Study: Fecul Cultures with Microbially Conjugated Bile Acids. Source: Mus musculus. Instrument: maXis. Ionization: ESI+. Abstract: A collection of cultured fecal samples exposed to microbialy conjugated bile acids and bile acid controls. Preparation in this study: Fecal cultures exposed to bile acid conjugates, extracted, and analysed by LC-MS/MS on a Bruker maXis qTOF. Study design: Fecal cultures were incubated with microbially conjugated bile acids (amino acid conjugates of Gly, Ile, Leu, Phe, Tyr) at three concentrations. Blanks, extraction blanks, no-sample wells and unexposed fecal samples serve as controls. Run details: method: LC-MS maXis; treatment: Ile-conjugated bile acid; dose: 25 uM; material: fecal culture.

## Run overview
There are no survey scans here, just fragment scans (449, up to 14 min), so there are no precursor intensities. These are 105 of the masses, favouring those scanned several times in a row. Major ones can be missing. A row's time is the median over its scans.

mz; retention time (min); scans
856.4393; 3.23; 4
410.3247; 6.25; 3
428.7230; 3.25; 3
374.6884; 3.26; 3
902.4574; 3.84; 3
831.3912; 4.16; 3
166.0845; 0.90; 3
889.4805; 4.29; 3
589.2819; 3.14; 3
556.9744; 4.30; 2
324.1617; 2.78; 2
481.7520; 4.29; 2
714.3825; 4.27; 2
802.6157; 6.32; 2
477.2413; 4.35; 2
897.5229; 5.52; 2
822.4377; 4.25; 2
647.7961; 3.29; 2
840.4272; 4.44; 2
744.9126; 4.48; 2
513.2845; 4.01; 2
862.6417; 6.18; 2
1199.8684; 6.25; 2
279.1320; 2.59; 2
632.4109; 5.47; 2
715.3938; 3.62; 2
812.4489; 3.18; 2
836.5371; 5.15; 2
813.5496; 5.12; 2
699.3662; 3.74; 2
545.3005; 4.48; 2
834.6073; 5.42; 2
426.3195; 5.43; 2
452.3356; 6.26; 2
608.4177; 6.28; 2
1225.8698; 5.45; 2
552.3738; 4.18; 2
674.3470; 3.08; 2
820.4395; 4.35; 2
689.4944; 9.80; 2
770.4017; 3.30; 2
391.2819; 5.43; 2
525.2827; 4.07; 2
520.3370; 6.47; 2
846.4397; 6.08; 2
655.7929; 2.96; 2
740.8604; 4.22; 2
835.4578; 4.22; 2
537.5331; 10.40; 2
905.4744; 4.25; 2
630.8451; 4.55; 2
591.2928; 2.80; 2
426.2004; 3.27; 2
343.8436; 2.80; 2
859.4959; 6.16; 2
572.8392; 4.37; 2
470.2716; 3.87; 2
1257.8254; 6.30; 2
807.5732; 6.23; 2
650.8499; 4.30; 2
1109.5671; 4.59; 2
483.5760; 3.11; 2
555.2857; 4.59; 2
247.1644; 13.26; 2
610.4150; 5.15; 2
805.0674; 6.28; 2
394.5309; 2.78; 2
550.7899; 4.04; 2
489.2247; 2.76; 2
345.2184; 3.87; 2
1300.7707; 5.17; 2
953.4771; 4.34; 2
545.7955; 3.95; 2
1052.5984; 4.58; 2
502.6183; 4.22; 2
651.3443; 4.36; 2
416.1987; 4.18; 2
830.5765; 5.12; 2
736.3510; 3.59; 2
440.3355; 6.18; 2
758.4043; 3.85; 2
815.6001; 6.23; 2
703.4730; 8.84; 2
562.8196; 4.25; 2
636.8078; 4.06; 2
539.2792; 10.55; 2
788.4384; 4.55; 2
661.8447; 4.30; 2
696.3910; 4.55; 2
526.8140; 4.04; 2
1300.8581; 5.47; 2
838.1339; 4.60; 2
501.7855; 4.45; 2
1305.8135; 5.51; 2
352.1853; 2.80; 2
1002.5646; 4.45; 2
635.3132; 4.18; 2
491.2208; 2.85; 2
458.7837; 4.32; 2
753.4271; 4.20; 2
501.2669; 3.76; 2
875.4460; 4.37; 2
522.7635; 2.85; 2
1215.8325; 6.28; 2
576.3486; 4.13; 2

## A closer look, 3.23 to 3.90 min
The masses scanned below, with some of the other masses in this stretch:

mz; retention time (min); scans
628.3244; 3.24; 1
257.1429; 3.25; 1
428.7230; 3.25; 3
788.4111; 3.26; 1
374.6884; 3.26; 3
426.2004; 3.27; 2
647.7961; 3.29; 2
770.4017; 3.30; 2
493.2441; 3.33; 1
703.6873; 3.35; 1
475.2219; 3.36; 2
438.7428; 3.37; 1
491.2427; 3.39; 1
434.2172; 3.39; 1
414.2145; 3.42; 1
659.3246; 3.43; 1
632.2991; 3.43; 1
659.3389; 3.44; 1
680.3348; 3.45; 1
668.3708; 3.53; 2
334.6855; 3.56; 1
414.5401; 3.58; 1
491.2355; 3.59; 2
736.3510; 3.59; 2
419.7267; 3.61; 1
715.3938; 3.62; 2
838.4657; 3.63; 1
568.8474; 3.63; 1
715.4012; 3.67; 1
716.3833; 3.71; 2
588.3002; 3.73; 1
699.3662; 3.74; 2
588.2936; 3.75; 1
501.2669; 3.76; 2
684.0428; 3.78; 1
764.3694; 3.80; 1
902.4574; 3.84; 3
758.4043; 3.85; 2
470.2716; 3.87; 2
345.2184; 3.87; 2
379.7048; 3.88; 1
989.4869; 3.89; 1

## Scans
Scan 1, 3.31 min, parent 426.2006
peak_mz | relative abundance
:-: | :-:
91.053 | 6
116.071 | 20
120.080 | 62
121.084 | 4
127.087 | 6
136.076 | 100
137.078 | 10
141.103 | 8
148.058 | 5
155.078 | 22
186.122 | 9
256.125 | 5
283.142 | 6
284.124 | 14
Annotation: [M+H]+ of C23H27N3O5; a weak lead is Phe-Tyr-Pro, NC(Cc1ccccc1)C(=O)NC(Cc1ccc(O)cc1)C(=O)N1CCCC1C(=O)O or something close to it. Confidence 0.61.
Assigned peaks: 91.053 C7H7+; 116.071 C5H10NO2+; 120.080 C8H10N+; 127.087 C6H11N2O+; 136.076 C8H10NO+; 148.058 C5H10NO4+; 186.122 C8H16N3O2+; 256.125 C11H18N3O4+ (loss of C12H10O); 283.142 C17H19N2O2+ (loss of C6H9NO3)

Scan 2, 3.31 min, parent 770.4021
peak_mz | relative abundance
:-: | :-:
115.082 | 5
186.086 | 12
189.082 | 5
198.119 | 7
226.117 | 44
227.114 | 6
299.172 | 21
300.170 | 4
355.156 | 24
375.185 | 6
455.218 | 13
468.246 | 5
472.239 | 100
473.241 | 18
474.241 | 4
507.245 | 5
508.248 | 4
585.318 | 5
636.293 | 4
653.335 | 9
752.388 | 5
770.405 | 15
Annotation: Ion formula probably C33H56N9O12+. Confidence 0.65.
Assigned peaks: 186.086 C7H12N3O3+; 226.117 C10H16N3O3+; 752.388 C33H54N9O11+ (loss of H2O); 770.405 precursor

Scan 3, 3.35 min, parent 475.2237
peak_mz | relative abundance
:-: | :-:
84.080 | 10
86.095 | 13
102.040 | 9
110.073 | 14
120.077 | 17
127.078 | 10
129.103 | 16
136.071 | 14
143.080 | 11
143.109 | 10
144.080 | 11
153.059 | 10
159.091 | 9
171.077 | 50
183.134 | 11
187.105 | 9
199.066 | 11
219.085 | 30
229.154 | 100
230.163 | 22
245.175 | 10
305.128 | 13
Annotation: Ion C20H35N4O7S+, likely [M+H]+ of C20H34N4O7S; structure open. A better scan would help confirm this. Confidence 0.93.
Candidates for C20H34N4O7S [M+H]+, with the chance of each: 0.08 CCC(C)C(NC(=O)C1CCCN1C(=O)C(CCSC)NC(=O)C(N)CC(=O)O)C(=O)O (in silico); 0.03 CSCCC(NC(=O)C(N)CC(=O)O)C(=O)N1CCCC1C(=O)NC(CC(C)C)C(=O)O (in silico); 0.89 none of these
Assigned peaks: 84.080 C5H10N+; 86.095 C5H12N+; 120.077 C3H10N3O2+; 136.071 C3H10N3O3+; 143.080 C6H11N2O2+; 144.080 C10H10N+; 159.091 C10H11N2+; 187.105 C8H15N2O3+; 230.163 C14H20N3+; 305.128 C11H21N4O4S+ (loss of C9H14O3)

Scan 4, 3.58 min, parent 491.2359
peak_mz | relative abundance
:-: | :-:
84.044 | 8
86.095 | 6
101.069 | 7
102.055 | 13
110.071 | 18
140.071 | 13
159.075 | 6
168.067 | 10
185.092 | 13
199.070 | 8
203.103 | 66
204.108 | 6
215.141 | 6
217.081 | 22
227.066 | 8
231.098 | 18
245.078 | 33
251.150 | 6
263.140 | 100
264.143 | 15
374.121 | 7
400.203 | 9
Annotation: Small ions: 140.071 C7H10NO2+, 102.055 C4H8NO2+, 101.069 C4H9N2O+, 86.095 C5H12N+, 84.044 C4H6NO+.

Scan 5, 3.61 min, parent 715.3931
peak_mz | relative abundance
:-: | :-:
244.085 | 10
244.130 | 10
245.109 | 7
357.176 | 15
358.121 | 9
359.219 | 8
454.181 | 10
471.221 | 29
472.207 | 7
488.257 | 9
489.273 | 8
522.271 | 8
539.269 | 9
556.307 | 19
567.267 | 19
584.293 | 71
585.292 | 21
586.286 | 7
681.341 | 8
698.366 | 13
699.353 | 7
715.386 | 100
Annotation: Ion C31H55N8O11+, likely [M+H]+ of C31H54N8O11; structure open. A better scan would help confirm this. Confidence 0.87.
Assigned peaks: 586.286 C29H40N5O8+; 698.366 C31H52N7O11+ (loss of NH3); 715.386 precursor

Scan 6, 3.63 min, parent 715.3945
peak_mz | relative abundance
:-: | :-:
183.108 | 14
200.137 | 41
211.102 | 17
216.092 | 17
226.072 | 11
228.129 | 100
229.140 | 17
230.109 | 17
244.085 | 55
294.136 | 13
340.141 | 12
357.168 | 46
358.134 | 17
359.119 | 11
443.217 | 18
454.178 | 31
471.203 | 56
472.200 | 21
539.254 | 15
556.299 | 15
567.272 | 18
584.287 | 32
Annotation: Ion C31H55N8O11+, likely [M+H]+ of C31H54N8O11; structure open. A better scan would help confirm this. Confidence 0.87.
Assigned peaks: 200.137 C9H18N3O2+; 228.129 C5H18N5O5+; 294.136 C9H20N5O6+; 584.287 C26H42N5O10+ (loss of C5H13N3O)

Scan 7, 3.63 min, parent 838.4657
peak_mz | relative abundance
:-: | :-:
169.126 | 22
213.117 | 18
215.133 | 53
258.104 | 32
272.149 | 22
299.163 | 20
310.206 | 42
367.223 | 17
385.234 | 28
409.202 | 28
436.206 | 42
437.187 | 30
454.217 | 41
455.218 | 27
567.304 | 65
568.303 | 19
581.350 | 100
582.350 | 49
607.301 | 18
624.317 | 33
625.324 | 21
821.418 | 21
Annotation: Ion C38H64N9O12+, likely [M+H]+ of C38H63N9O12; structure open. A better scan would help confirm this. Confidence 0.72.
Candidates for C38H63N9O12 [M+H]+, with the chance of each: 0.21 CC(C)CC(NC(=O)C(NC(=O)C1CCCN1C(=O)C(CCC(=O)O)NC(=O)C(N)CCC(N)=O)C(C)C)C(=O)NCC(=O)N1CCCC1C(=O)NC(C(=O)O)C(C)C; 0.79 none of these

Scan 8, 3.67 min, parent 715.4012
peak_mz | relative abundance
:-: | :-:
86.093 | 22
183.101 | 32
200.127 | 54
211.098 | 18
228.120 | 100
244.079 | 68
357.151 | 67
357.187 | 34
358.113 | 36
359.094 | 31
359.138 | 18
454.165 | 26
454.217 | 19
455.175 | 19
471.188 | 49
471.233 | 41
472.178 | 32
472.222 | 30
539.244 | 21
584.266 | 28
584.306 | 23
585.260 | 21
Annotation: Ion formula probably C31H55N8O11+. A better scan would help confirm this. Confidence 0.69.
Assigned peaks: 183.101 C10H15O3+; 200.127 C10H18NO3+; 455.175 C19H27N4O9+; 471.188 C17H27N8O8+; 584.266 C24H38N7O10+ (loss of C7H17NO); 585.260 C23H37N8O10+ (loss of C8H18O)

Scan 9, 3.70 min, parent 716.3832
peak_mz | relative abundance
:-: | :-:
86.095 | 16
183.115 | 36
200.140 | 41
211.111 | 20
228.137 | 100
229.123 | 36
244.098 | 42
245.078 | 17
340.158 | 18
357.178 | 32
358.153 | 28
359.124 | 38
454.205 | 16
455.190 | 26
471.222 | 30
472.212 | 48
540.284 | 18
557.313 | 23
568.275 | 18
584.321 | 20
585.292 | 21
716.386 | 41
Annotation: Ion C31H54N7O12+, likely [M+H]+ of C31H53N7O12; structure open. A better scan would help confirm this. Confidence 0.75.
Assigned peaks: 86.095 C5H12N+; 183.115 C14H15+; 200.140 C14H18N+; 211.111 C15H15O+

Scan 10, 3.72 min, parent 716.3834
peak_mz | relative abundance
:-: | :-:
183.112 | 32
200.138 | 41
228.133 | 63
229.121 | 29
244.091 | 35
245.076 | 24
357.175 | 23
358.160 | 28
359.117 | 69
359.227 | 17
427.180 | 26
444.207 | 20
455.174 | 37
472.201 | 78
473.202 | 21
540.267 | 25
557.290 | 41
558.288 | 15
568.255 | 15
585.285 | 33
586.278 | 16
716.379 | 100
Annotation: Ion C31H54N7O12+, likely [M+H]+ of C31H53N7O12; structure open. Confidence 0.80.
Assigned peaks: 183.112 C9H15N2O2+; 200.138 C9H18N3O2+; 228.133 C10H18N3O3+; 229.121 C15H17O2+; 472.201 C19H30N5O9+; 716.379 precursor

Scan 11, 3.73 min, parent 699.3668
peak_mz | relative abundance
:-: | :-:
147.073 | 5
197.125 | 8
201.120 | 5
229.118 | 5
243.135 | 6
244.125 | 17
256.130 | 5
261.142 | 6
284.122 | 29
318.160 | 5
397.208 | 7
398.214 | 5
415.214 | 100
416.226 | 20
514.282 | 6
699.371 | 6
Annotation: Candidate ion formulas, none certain: C41H49F2N4O4+ 0.44; C38H50F3N4O5+ 0.36.

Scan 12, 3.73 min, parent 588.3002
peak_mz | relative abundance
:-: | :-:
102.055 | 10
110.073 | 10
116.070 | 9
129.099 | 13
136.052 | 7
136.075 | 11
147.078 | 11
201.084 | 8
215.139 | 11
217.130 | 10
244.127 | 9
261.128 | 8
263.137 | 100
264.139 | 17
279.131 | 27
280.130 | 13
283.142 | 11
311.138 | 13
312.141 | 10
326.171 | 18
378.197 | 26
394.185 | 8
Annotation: Small ions: 116.070 C5H10NO2+, 102.055 C4H8NO2+.

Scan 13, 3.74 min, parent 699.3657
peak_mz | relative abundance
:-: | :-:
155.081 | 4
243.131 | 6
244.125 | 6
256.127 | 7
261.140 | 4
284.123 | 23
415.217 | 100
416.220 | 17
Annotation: Candidate ion formulas, none certain: C41H49F2N4O4+ 0.40.

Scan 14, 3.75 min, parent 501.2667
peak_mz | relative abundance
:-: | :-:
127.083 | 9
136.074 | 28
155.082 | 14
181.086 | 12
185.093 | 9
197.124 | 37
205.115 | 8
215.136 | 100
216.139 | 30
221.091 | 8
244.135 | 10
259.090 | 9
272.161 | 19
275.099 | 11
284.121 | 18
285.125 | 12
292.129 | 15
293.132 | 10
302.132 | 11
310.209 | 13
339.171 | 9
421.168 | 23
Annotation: Unassigned.

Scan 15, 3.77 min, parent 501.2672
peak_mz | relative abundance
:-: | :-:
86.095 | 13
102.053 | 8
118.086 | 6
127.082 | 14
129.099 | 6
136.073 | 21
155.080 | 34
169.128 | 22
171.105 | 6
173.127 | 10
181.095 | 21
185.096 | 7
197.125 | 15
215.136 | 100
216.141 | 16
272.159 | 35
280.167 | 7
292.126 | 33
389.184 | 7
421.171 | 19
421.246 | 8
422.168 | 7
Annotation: Small ions: 118.086 C5H12NO2+, 102.053 C4H8NO2+, 86.095 C5H12N+.

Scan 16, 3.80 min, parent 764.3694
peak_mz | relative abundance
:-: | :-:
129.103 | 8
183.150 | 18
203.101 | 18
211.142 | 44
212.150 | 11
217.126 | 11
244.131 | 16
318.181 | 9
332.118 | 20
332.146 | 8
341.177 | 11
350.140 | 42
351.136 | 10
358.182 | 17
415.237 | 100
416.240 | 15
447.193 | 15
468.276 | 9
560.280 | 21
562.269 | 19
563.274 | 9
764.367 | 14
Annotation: Ion formula probably C35H54N7O10S+. Confidence 0.69.
Candidates for C35H53N7O10S [M+H]+, with the chance of each: 0.11 CC(C)CC(NC(=O)C1CCCN1C(=O)C(CCS(C)=O)NC(=O)C(NC(=O)C(N)C(C)O)C(C)O)C(=O)NC(Cc1c[nH]c2ccccc12)C(=O)O (in silico); 0.04 CCC(C)C(NC(=O)C1CCCN1C(=O)C(CCS(C)=O)NC(=O)C(NC(=O)C(N)C(C)O)C(C)O)C(=O)NC(Cc1c[nH]c2ccccc12)C(=O)O (in silico); 0.85 none of these
Assigned peaks: 211.142 C11H19N2O2+; 212.150 C9H18N5O+; 764.367 precursor

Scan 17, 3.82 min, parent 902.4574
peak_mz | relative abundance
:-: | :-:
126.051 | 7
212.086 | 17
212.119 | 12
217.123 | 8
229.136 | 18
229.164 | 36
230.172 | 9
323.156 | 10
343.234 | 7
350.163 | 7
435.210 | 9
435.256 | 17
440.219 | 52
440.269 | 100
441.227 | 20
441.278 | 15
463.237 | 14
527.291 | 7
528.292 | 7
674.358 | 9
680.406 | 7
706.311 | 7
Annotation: Ion C42H64N9O13+, likely [M+H]+ of C42H63N9O13; structure open. A better scan would help confirm this. Confidence 0.92.
Candidates for C42H63N9O13 [M+H]+, with the chance of each: 0.25 CCC(C)C(NC(=O)C1CCCN1C(=O)C(CC(N)=O)NC(=O)C1CCCN1C(=O)C(NC(=O)C(CC(=O)O)NC(=O)C(CO)NC(=O)C(N)Cc1ccccc1)C(C)CC)C(=O)O; 0.75 none of these
Assigned peaks: 229.164 C10H21N4O2+

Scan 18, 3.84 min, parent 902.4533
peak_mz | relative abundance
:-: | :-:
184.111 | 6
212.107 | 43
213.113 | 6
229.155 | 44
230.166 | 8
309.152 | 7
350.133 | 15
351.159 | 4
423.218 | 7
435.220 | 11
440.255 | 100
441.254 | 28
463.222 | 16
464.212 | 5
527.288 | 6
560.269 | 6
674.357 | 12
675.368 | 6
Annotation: Ion formula probably C42H64N9O13+. A better scan would help confirm this. Confidence 0.78.
Candidates for C42H63N9O13 [M+H]+, with the chance of each: 0.11 CCC(C)C(NC(=O)C1CCCN1C(=O)C(CC(N)=O)NC(=O)C1CCCN1C(=O)C(NC(=O)C(CC(=O)O)NC(=O)C(CO)NC(=O)C(N)Cc1ccccc1)C(C)CC)C(=O)O; 0.89 none of these
Assigned peaks: 184.111 C13H14N+

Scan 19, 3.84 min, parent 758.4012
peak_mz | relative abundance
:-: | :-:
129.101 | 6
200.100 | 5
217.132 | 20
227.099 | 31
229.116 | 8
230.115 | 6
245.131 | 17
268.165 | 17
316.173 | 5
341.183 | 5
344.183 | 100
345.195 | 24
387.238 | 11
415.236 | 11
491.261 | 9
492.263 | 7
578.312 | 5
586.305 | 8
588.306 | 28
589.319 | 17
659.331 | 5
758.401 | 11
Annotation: Ion C37H56N7O10+, likely [M+H]+ of C37H55N7O10; structure open. A better scan would help confirm this. Confidence 0.82.
Candidates for C37H55N7O10 [M+H]+, with the chance of each: 0.18 CC(NC(=O)C(N)C(C)C)C(=O)N1CCCC1C(=O)NC(Cc1ccccc1)C(=O)N1CCCC1C(=O)NC(CCC(=O)O)C(=O)NC(C(=O)O)C(C)C (in silico); 0.82 none of these
Assigned peaks: 129.101 C6H13N2O+; 217.132 C13H17N2O+; 245.131 C19H17+; 341.183 C20H25N2O3+; 659.331 C32H47N6O9+ (loss of C5H9NO); 758.401 precursor

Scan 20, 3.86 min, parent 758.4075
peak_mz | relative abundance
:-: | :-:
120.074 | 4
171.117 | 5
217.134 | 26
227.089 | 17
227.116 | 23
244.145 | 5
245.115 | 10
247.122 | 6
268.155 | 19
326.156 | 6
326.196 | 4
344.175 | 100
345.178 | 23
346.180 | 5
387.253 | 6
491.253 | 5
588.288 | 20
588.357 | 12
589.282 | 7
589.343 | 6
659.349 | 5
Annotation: Ion C37H56N7O10+, likely [M+H]+ of C37H55N7O10; structure open. A better scan would help confirm this. Confidence 0.80.
Candidates for C37H55N7O10 [M+H]+, with the chance of each: 0.16 CC(NC(=O)C(N)C(C)C)C(=O)N1CCCC1C(=O)NC(Cc1ccccc1)C(=O)N1CCCC1C(=O)NC(CCC(=O)O)C(=O)NC(C(=O)O)C(C)C (in silico); 0.84 none of these
Assigned peaks: 171.117 C13H15+; 217.134 C13H17N2O+; 227.116 C14H15N2O+; 247.122 C17H15N2+; 268.155 C15H18N5+

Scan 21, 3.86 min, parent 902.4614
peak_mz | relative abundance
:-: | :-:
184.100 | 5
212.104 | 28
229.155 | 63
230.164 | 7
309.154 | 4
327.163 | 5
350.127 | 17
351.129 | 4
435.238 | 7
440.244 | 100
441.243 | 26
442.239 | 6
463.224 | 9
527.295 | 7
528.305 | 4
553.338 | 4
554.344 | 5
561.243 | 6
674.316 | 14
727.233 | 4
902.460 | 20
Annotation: Ion C42H64N9O13+, likely [M+H]+ of C42H63N9O13; structure open. Confidence 0.89.
Candidates for C42H63N9O13 [M+H]+, with the chance of each: 0.26 CCC(C)C(NC(=O)C1CCCN1C(=O)C(CC(N)=O)NC(=O)C1CCCN1C(=O)C(NC(=O)C(CC(=O)O)NC(=O)C(CO)NC(=O)C(N)Cc1ccccc1)C(C)CC)C(=O)O; 0.74 none of these
Assigned peaks: 212.104 C14H14NO+; 230.164 C14H20N3+; 902.460 precursor

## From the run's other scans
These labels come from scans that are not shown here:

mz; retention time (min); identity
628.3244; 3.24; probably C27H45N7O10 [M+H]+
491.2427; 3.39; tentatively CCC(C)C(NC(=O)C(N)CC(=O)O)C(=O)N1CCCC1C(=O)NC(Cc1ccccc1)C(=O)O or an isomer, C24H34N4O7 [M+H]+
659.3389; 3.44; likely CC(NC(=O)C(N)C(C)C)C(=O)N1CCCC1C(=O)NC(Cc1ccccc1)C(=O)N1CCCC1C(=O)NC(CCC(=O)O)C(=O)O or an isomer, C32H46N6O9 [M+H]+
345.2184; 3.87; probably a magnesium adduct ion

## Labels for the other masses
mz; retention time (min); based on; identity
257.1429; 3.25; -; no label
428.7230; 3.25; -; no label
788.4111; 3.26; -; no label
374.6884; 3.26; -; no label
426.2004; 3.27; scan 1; tentatively Phe-Tyr-Pro or an isomer, C23H27N3O5 [M+H]+
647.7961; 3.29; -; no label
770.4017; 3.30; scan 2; tentatively C33H56N9O12+
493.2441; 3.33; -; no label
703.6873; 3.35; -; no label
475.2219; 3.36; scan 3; probably C20H34N4O7S [M+H]+
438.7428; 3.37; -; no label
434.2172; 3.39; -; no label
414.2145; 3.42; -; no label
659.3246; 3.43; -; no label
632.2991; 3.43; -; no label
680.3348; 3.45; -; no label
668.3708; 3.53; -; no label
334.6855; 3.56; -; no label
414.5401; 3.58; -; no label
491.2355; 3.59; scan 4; no label
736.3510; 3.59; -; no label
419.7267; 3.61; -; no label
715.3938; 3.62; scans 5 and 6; probably C31H54N8O11 [M+H]+
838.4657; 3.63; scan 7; probably C38H63N9O12 [M+H]+
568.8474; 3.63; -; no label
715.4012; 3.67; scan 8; tentatively C31H55N8O11+
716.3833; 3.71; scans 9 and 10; probably C31H53N7O12 [M+H]+
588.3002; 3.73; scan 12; no label
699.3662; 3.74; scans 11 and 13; no label
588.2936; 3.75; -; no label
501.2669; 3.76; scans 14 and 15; no label
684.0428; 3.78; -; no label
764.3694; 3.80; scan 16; tentatively C35H54N7O10S+
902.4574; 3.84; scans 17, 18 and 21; probably C42H63N9O13 [M+H]+
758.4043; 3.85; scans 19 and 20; probably C37H55N7O10 [M+H]+
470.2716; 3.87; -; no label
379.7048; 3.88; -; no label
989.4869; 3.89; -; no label